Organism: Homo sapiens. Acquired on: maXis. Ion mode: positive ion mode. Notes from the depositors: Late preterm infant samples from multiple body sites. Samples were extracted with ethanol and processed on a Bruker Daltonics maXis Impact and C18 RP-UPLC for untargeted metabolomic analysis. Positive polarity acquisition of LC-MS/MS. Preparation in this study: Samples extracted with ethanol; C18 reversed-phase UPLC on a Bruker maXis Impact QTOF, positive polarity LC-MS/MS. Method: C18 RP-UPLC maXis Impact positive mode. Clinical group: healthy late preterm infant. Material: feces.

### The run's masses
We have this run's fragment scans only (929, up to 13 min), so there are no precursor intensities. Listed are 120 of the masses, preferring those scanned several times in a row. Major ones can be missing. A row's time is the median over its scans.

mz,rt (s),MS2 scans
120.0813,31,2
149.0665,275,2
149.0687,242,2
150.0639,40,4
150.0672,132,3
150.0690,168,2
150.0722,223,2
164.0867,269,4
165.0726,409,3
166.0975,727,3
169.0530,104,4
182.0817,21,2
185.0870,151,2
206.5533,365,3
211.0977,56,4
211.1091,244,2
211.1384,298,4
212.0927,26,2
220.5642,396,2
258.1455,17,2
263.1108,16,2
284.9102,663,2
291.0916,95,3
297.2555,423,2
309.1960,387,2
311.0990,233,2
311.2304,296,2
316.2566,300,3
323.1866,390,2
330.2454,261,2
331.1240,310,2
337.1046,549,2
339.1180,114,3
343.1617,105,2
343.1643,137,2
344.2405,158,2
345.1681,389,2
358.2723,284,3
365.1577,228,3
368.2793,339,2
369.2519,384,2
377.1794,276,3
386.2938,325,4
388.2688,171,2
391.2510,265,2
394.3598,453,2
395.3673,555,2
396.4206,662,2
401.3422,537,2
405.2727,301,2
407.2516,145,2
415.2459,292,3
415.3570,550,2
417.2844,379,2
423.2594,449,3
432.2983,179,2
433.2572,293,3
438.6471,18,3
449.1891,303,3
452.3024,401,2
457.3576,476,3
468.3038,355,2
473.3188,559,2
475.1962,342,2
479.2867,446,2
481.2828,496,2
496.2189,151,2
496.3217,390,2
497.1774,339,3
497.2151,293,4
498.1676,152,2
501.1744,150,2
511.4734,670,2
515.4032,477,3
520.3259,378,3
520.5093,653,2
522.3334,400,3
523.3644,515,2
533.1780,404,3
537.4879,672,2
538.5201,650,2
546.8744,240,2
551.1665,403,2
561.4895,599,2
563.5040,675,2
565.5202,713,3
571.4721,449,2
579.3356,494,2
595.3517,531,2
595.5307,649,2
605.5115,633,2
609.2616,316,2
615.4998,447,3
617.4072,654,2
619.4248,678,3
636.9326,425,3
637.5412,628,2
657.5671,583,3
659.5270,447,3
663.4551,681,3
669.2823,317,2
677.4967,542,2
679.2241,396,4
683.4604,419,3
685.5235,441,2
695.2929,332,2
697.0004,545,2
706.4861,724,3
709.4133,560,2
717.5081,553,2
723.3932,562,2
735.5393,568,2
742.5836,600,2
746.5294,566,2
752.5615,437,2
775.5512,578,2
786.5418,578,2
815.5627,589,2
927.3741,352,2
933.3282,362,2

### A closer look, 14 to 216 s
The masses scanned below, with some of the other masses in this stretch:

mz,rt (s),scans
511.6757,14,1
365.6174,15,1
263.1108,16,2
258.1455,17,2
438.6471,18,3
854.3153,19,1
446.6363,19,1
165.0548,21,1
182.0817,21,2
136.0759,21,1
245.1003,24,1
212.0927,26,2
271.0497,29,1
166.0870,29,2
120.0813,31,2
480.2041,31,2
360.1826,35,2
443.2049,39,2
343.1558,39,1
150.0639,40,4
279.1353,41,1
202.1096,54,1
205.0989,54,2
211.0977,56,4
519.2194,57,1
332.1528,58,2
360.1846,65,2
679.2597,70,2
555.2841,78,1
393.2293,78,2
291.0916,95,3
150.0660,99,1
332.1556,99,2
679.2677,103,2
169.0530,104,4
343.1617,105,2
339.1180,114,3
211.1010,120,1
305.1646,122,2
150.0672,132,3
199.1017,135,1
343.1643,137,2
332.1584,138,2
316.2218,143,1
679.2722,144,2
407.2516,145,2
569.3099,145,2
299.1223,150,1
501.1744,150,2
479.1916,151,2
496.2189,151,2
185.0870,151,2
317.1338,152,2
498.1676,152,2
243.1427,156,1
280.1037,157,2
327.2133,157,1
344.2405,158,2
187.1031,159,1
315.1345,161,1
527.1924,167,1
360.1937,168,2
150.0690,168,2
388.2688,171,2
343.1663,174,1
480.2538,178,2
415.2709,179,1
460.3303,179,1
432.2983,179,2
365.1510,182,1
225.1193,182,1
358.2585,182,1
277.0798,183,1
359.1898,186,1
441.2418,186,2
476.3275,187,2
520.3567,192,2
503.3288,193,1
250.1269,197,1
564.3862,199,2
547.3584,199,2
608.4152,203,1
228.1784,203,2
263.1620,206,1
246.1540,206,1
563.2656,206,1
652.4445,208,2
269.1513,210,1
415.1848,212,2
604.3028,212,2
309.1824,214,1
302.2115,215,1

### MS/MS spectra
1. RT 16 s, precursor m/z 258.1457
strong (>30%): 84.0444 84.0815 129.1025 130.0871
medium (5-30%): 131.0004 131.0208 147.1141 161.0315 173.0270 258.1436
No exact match. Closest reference: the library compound, NC(CCCCNC(=O)CCC(N)C(=O)O)C(=O)O ([M+H]+ 276.1554), shifted by -18.0106 (-H2O). 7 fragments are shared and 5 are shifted. That gives C11H20N3O4+. Treat the relationship as a lead only.
Peaks:
258.1436 precursor
147.1141 C6H15N2O2+ loss of C5H5NO2
130.0871 C6H12NO2+ loss of C5H8N2O2
129.1025 C6H13N2O+ loss of C5H7NO3
84.0815 C5H10N+ loss of C6H10N2O4
84.0444 C4H6NO+ loss of C7H14N2O3

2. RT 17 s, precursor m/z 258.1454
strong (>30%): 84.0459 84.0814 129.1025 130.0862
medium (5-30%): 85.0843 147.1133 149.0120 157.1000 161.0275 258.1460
Composition C11H20N3O4+; not identified further. Class: Carboxylic acids and derivatives.
Peaks:
258.1460 precursor
147.1133 C6H15N2O2+ loss of C5H5NO2
130.0862 C6H12NO2+ loss of C5H8N2O2
129.1025 C6H13N2O+ loss of C5H7NO3
84.0814 C5H10N+ loss of C6H10N2O4
84.0459 C4H6NO+ loss of C7H14N2O3

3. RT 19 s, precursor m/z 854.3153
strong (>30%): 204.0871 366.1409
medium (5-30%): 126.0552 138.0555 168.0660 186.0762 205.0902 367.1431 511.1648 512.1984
Ion C32H56NO25+, likely [M+H]+ of C32H55NO25; structure open. Class: Organooxygen compounds.
Peaks:
512.1984 C20H34NO14+
511.1648 C20H31O15+
366.1409 C14H24NO10+
204.0871 C8H14NO5+
186.0762 C8H12NO4+
168.0660 C8H10NO3+
138.0555 C7H8NO2+
126.0552 C6H8NO2+
Ranked candidates for C32H55NO25 [M+H]+:
CC(=O)NC1C(OC2C(CO)OC(OC3C(CO)OC(O)C(O)C3O)C(O)C2O)OC(CO)C(OC2OC(CO)C(O)C(O)C2O)C1OC1OC(C)C(O)C(O)C1O (0.06)
Glycan LNFP III, CC(=O)NC1C(OC2C(O)C(CO)OC(OC3C(CO)OC(O)C(O)C3O)C2O)OC(CO)C(OC2OC(CO)C(O)C(O)C2O)C1OC1OC(C)C(O)C(O)C1O (0.05)
Glycan LNFP I, CC(=O)NC1C(OC2C(O)C(CO)OC(OC3C(CO)OC(O)C(O)C3O)C2O)OC(CO)C(O)C1OC1OC(CO)C(O)C(O)C1OC1OC(C)C(O)C(O)C1O (0.05)
Lacto-N-fucopentaose-2, CC(=O)NC1C(OC2C(O)C(CO)OC(OC(C(O)CO)C(O)C(O)C=O)C2O)OC(CO)C(OC2OC(C)C(O)C(O)C2O)C1OC1OC(CO)C(O)C(O)C1O (0.04)
CC(=O)NC1C(OC2C(O)C(CO)OC(OC3C(CO)OC(O)C(O)C3O)C2O)OC(CO)C(OC2OC(C)C(O)C(O)C2O)C1OC1OC(CO)C(O)C(O)C1O (0.04)
none of these (0.76)

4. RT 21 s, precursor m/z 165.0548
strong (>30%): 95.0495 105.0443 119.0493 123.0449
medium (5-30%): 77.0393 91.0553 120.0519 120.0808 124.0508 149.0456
Precursor loses C2H2O to 123.0449, CH2O2 to 119.0493, C2H2O3 to 91.0553. Low-mass fragments fit 91.0553 C7H7+, 77.0393 C6H5+. Often a marker: 91.0553 (benzyl or tropylium); isomers are possible.

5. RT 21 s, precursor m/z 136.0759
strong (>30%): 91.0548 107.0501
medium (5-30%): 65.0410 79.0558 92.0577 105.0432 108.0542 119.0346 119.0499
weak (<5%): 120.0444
Composition C8H10NO+; not identified further. Possibly formed in the source.
Peaks:
120.0444 C7H6NO+ loss of CH4
119.0499 C8H7O+ loss of NH3
107.0501 C7H7O+ loss of CH3N
91.0548 C7H7+ loss of CH3NO

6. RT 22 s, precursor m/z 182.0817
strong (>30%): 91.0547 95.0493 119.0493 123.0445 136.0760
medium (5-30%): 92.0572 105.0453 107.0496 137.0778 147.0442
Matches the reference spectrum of Tyrosine. Formula C9H11NO3, ion [M+H]+, structure NC(Cc1ccc(O)cc1)C(=O)O. A positional isomer or stereoisomer could give the same spectrum.
Peaks:
147.0442 C9H7O2+ loss of H2O + NH3
136.0760 C8H10NO+ tyrosine immonium
123.0445 C7H7O2+ loss of C2H5NO
119.0493 C8H7O+ loss of CH5NO2
107.0496 C7H7O+ hydroxybenzyl
95.0493 C6H7O+ loss of C3H5NO2
91.0547 C7H7+ benzyl/tropylium

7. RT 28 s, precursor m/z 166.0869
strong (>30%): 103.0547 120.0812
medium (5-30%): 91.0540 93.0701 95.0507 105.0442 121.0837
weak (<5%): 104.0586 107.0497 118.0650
Putatively Phenylalanine (C9H11NO2, [M+H]+): NC(Cc1ccccc1)C(=O)O A positional isomer or stereoisomer could give the same spectrum. Compound class: Organic acids and derivatives > Carboxylic acids and derivatives.
Peaks:
120.0812 C8H10N+ phenylalanine immonium
118.0650 C8H8N+ loss of CH4O2
103.0547 C8H7+ loss of CH5NO2
95.0507 C6H7O+ loss of C3H5NO
93.0701 C7H9+ loss of C2H3NO2
91.0540 C7H7+ benzyl/tropylium

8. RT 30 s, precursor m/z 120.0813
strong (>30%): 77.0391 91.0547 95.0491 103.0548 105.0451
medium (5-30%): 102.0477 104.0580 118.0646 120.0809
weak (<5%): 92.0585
Composition C8H10N+; not identified further. Possibly formed in the source.
Peaks:
120.0809 precursor
103.0548 C8H7+ loss of NH3
91.0547 C7H7+ loss of CH3N
77.0391 C6H5+ loss of C2H5N

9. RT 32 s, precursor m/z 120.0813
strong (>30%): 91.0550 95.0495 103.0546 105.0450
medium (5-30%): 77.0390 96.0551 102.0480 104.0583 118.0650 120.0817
Composition C8H10N+; not identified further.
Peaks:
120.0817 precursor
103.0546 C8H7+ loss of NH3
91.0550 C7H7+ loss of CH3N
77.0390 C6H5+ loss of C2H5N

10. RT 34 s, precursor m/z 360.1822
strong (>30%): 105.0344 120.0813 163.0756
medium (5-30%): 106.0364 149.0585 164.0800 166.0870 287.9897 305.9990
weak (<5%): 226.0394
Composition C20H26NO5+; not identified further.
Peaks:
166.0870 C9H12NO2+ loss of C11H14O3
163.0756 C10H11O2+ loss of C10H15NO3
105.0344 C7H5O+

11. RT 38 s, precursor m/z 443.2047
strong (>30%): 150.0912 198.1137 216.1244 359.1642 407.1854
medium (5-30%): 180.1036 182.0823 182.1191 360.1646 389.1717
Ion C20H31N2O9+, likely [M+H]+ of C20H30N2O9; structure open. Class: Carboxylic acids and derivatives.
Peaks:
407.1854 C20H27N2O7+ loss of 2 H2O
389.1717 C20H25N2O6+ loss of 3 H2O
216.1244 C10H18NO4+
198.1137 C10H16NO3+
182.1191 C10H16NO2+
182.0823 C9H12NO3+
180.1036 C10H14NO2+
150.0912 C9H12NO+
Ranked candidates for C20H30N2O9 [M+H]+:
CC(C)C(NCC1(O)OCC(O)C(O)C1O)C(=O)NC(Cc1ccc(O)cc1)C(=O)O (0.18)
CC(C)C(NCC(=O)C(O)C(O)C(O)CO)C(=O)NC(Cc1ccc(O)cc1)C(=O)O (in silico) (0.10)
none of these (0.72)

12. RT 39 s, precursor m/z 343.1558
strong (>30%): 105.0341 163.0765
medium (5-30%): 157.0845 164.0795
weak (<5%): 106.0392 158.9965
[M+H]+ of C20H22O5; best candidate, uncertain: Di(propylene glycol) dibenzoate, CC(COCC(C)OC(=O)c1ccccc1)OC(=O)c1ccccc1. Class: Benzene and substituted derivatives.
Peaks:
163.0765 C10H11O2+ loss of C10H12O3
105.0341 C7H5O+
Ranked candidates for C20H22O5 [M+H]+:
Di(propylene glycol) dibenzoate, CC(COCC(C)OC(=O)c1ccccc1)OC(=O)c1ccccc1 (0.61)
2-(2-benzoyloxypropoxy)propyl benzoate, CC(COC(=O)c1ccccc1)OCC(C)OC(=O)c1ccccc1 (0.11)
3-(3-benzoyloxypropoxy)propyl benzoate, O=C(OCCCOCCCOC(=O)c1ccccc1)c1ccccc1 (0.10)
2-(1-benzoyloxypropan-2-yloxy)propyl benzoate, CC(COC(=O)c1ccccc1)OC(C)COC(=O)c1ccccc1 (0.09)
none of these (0.09)

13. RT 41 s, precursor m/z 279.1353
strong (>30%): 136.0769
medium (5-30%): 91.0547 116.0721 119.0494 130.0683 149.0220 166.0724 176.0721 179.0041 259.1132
Likely tyrosyl-proline, NC(Cc1ccc(O)cc1)C(=O)N1CCCC1C(=O)O or a close isomer (C14H18N2O4, [M+H]+). Class: Carboxylic acids and derivatives.
Peaks:
176.0721 C10H10NO2+ loss of C4H9NO2
136.0769 C8H10NO+ loss of C6H9NO3
119.0494 C8H7O+ loss of C6H12N2O3
116.0721 C5H10NO2+ loss of C9H9NO2
91.0547 C7H7+ loss of C7H12N2O4

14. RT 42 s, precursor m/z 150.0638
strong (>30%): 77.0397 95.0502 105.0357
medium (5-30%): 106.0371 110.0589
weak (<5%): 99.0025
No annotation.

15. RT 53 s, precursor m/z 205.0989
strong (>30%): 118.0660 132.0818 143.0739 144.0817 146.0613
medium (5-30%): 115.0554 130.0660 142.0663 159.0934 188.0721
[M+H]+ of Tryptophan (C11H12N2O2); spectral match. C(N)(Cc1c[nH]c2ccccc12)C(=O)O. Belongs to Organoheterocyclic compounds / Indoles and derivatives.
Peaks:
188.0721 C11H10NO2+ loss of NH3
146.0613 C9H8NO+ loss of C2H5NO
144.0817 C10H10N+ loss of CH3NO2
142.0663 C10H8N+ loss of CH5NO2
132.0818 C9H10N+ loss of C2H3NO2
130.0660 C9H8N+ indolylmethyl (quinolinium)
118.0660 C8H8N+ loss of C3H5NO2
115.0554 C9H7+ loss of C2H6N2O2

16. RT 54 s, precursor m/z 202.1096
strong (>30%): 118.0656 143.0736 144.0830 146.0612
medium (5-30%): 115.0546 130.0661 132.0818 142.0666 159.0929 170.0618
Low-mass fragments fit 142.0666 C10H8N+, 132.0818 C9H10N+, 130.0661 C9H8N+. Often a marker: 130.0661 (indole methylene); isomers are possible.

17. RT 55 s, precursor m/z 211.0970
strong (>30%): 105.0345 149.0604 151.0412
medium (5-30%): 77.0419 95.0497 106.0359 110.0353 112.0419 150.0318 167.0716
Likely 2-(2-Hydroxyethoxy)ethyl benzoate, O=C(OCCOCCO)c1ccccc1 (C11H14O4, [M+H]+). Class: Benzene and substituted derivatives.
Peaks:
167.0716 C9H11O3+ loss of C2H4O
149.0604 C9H9O2+ loss of C2H6O2
105.0345 C7H5O+ benzoyl
95.0497 C6H7O+ loss of C5H8O3
Ranked candidates for C11H14O4 [M+H]+:
2-(2-Hydroxyethoxy)ethyl benzoate, O=C(OCCOCCO)c1ccccc1 (0.72)
none of these (0.28)

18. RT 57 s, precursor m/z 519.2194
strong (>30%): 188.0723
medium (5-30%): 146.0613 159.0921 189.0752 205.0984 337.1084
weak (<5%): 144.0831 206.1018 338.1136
Ranked ion formulas (unconfirmed): C22H35N2O12+ 0.11.

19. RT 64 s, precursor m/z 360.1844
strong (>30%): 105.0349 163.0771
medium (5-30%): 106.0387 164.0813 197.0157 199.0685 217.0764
Ion formula probably C20H26NO5+. This scan alone may not settle the call. Much of the strong signal is not assigned to this ion.

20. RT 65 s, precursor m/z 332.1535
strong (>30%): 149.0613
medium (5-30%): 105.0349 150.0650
Diethylene glycol dibenzoate, O=C(OCCOCCOC(=O)c1ccccc1)c1ccccc1; C18H18O5, [M+NH4]+. No standard was run. Class: Benzene and substituted derivatives.
Peaks:
149.0613 C9H9O2+ loss of C9H13NO3
105.0349 C7H5O+ benzoyl
Ranked candidates for C18H18O5 [M+NH4]+:
Diethylene glycol dibenzoate, O=C(OCCOCCOC(=O)c1ccccc1)c1ccccc1 (0.97)
none of these (0.03)

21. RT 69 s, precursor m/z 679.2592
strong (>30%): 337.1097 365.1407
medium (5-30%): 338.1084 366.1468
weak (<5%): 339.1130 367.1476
Ranked ion formulas (unconfirmed): C33H43O15+ 0.44; C26H48O18P+ 0.16; C31H44NaO15+ 0.12.

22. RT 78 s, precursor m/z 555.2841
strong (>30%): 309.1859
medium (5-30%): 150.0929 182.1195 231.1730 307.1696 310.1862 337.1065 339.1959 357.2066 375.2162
Ranked ion formulas (unconfirmed): C32H40N2NaO5+ 0.13.

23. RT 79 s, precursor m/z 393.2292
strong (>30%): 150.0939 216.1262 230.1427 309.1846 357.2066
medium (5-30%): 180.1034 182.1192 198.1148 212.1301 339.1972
Precursor loses 2 H2O to 357.2066, 3 H2O to 339.1972.

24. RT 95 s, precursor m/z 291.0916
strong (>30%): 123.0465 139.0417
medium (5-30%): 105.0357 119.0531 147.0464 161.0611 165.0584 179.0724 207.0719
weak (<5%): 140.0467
Ranked ion formulas (unconfirmed): C13H15N4O2S+ 0.27.

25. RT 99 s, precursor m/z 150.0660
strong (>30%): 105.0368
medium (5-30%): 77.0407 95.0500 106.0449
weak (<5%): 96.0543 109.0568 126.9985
Ion C7H8N3O+, likely [M+H]+ of C7H7N3O; structure open. Much of the strong signal is not assigned to this ion.

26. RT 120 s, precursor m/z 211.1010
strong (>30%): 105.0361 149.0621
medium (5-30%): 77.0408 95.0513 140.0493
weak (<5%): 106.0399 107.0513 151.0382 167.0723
Ranked ion formulas (unconfirmed): C8H19O4S+ 0.29.

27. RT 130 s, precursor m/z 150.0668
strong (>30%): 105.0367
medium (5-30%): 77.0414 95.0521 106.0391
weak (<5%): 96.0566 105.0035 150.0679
Ion C7H8N3O+, likely [M+H]+ of C7H7N3O; structure open. Much of the strong signal is not assigned to this ion.

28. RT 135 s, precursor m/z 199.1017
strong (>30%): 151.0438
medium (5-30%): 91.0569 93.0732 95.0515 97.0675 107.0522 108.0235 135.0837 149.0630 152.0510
Likely calcium adduct ion: CaC9H19O2+.

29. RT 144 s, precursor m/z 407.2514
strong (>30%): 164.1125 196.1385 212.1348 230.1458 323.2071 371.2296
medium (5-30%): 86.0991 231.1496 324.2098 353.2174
Precursor loses 2 H2O to 371.2296, 3 H2O to 353.2174.

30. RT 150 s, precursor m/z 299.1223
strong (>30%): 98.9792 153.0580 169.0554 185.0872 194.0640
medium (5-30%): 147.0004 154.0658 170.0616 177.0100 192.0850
Ranked ion formulas (unconfirmed): C17H19N2OS+ 0.65. Top candidate: [M+H]+ of C17H18N2OS. If C17H19N2OS+: assigned ions: 194.0640 C10H12NOS+, 192.0850 C11H14NS+, 170.0616 C11H8NO+, 154.0658 C11H8N+.

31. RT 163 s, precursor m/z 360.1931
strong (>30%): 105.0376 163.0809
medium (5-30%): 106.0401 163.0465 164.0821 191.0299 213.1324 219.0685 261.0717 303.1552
Composition C19H26N3O4+; not identified further. This scan alone may not settle the call. Much of the strong signal is not assigned to this ion.

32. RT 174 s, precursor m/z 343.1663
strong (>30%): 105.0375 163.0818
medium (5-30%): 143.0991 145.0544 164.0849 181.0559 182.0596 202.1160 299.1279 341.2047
Ion formula probably C19H23N2O4+. This scan alone may not settle the call. Much of the strong signal is not assigned to this ion.

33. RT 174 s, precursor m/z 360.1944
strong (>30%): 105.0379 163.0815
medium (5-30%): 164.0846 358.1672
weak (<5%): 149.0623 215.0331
Ion formula probably C19H26N3O4+. This scan alone may not settle the call. Much of the strong signal is not assigned to this ion.

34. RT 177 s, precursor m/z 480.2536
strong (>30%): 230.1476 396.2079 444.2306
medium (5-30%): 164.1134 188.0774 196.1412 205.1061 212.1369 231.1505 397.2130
Precursor loses 2 H2O to 444.2306.

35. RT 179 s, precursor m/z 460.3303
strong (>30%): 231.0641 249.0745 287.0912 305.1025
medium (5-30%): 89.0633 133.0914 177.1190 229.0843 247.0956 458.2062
Ion formula probably C24H46NO7+. The call may need more than this one scan. Much of the strong signal is not assigned to this ion.

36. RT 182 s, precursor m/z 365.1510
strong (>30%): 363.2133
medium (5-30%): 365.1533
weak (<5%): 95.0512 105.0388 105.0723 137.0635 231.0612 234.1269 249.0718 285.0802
Ion formula probably C19H22N2NaO4+. This ion alone may not settle the call. Much of the strong signal is not assigned to this ion.

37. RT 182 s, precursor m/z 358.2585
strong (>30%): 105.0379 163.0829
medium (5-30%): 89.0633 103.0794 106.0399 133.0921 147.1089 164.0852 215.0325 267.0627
Ion formula probably C19H36NO5+. The call may need more than this one scan. Much of the strong signal is not assigned to this ion.

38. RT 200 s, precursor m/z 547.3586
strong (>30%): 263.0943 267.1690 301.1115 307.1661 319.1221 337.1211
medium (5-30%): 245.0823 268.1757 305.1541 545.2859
Ranked ion formulas (unconfirmed): C31H51N2O4S+ 0.08.

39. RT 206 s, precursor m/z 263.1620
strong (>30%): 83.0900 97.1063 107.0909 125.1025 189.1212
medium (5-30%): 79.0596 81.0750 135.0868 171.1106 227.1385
Ion formula probably C14H24NaO3+. The call may need more than this one scan. Much of the strong signal is not assigned to this ion.

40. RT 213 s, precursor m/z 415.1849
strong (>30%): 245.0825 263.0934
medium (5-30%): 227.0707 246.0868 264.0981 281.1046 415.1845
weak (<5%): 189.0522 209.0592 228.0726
Ranked ion formulas (unconfirmed): C22H27N2O6+ 0.10.

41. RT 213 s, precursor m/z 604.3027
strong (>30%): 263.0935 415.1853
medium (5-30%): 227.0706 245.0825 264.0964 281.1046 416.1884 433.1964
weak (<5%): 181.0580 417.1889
Ion formula probably C26H46N5O9S+. This ion alone may not settle the call.

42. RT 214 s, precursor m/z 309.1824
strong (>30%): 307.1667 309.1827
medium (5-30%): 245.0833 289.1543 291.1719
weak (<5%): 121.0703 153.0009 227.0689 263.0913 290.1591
Ranked ion formulas (unconfirmed): C16H25N2O4+ 0.35.

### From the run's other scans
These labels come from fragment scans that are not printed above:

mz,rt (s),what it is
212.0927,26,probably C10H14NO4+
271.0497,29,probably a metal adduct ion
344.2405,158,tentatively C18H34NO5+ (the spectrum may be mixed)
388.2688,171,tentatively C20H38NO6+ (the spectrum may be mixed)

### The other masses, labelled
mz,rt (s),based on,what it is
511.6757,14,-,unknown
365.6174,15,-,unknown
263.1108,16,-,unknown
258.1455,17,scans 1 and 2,C11H20N3O4+
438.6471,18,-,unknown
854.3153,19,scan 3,probably C32H55NO25 [M+H]+
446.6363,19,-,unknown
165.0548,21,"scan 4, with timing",probably [M+H-NH3]+ of the molecule that gives 182.0817 (putatively Tyrosine)
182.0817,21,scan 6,"putatively Tyrosine, C9H11NO3 [M+H]+"
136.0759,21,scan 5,C8H10NO+
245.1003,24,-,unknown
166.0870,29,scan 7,"putatively Phenylalanine, C9H11NO2 [M+H]+"
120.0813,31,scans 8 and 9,C8H10N+
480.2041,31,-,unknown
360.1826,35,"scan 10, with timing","probably [M+NH4]+ of the molecule that gives 343.1558 (tentatively Di(propylene glycol) dibenzoate), usually a lab contaminant"
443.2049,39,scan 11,probably C20H30N2O9 [M+H]+
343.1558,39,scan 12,"tentatively Di(propylene glycol) dibenzoate, C20H22O5 [M+H]+, usually a lab contaminant"
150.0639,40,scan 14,unknown
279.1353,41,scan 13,"likely tyrosyl-proline or an isomer, C14H18N2O4 [M+H]+"
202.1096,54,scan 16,unknown
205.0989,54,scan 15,"putatively Tryptophan, C11H12N2O2 [M+H]+"
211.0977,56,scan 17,"likely 2-(2-Hydroxyethoxy)ethyl benzoate, C11H14O4 [M+H]+, usually a lab contaminant"
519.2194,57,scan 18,unknown
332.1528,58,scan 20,"Diethylene glycol dibenzoate, C18H18O5 [M+NH4]+, usually a lab contaminant"
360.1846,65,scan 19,tentatively C20H26NO5+ (the spectrum may be mixed)
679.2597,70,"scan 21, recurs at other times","unknown (perhaps background, or a peak's tail)"
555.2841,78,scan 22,unknown
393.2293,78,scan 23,unknown
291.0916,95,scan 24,unknown
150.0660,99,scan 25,probably C7H7N3O [M+H]+ (the spectrum may be mixed)
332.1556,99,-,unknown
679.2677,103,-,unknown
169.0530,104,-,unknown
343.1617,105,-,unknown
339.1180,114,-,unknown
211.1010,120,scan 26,unknown
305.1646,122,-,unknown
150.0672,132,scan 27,probably C7H7N3O [M+H]+ (the spectrum may be mixed)
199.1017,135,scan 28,probably a calcium adduct ion
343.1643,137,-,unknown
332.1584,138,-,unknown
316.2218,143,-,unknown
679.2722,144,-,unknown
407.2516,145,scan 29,unknown
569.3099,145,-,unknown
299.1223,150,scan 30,unknown
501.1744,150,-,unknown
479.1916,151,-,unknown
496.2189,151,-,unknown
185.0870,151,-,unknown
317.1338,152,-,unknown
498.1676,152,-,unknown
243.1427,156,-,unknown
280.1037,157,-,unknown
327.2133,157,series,"probably an ethoxylated polymer, in a series 44.026 Da apart in neutral mass"
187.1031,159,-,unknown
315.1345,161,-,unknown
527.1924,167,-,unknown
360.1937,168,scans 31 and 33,probably C19H26N3O4+ (the spectrum may be mixed)
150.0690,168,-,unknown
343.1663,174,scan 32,tentatively C19H23N2O4+ (the spectrum may be mixed)
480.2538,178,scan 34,unknown
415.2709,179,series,"probably an ethoxylated polymer, in a series 44.026 Da apart in neutral mass"
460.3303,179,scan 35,tentatively C24H46NO7+ (the spectrum may be mixed)
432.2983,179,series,"probably an ethoxylated polymer, in a series 44.026 Da apart in neutral mass"
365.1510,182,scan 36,tentatively C19H22N2NaO4+ (the spectrum may be mixed)
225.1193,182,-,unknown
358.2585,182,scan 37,tentatively C19H36NO5+ (the spectrum may be mixed)
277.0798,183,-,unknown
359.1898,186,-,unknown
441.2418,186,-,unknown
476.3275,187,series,"probably an ethoxylated polymer, in a series 44.026 Da apart in neutral mass"
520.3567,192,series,"probably an ethoxylated polymer, in a series 44.026 Da apart in neutral mass"
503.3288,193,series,"probably an ethoxylated polymer, in a series 44.026 Da apart in neutral mass"
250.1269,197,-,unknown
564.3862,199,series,"probably an ethoxylated polymer, in a series 44.026 Da apart in neutral mass"
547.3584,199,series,"probably an ethoxylated polymer, in a series 44.026 Da apart in neutral mass"
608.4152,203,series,"probably an ethoxylated polymer, in a series 44.026 Da apart in neutral mass"
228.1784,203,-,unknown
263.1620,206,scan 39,tentatively C14H24NaO3+ (the spectrum may be mixed)
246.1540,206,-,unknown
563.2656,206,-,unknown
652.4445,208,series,"probably an ethoxylated polymer, in a series 44.026 Da apart in neutral mass"
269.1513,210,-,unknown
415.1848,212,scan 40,unknown
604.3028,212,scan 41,tentatively C26H46N5O9S+
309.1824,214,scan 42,unknown
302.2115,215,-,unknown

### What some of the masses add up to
- At 21 s, 2 masses probably come from one molecule, putatively Tyrosine (C9H11NO3): 182.0817 [M+H]+ and 165.0548 [M+H-NH3]+.
- At 39 s, 2 masses probably come from one molecule, tentatively Di(propylene glycol) dibenzoate (C20H22O5), usually a lab contaminant: 343.1558 [M+H]+ and 360.1826 [M+NH4]+.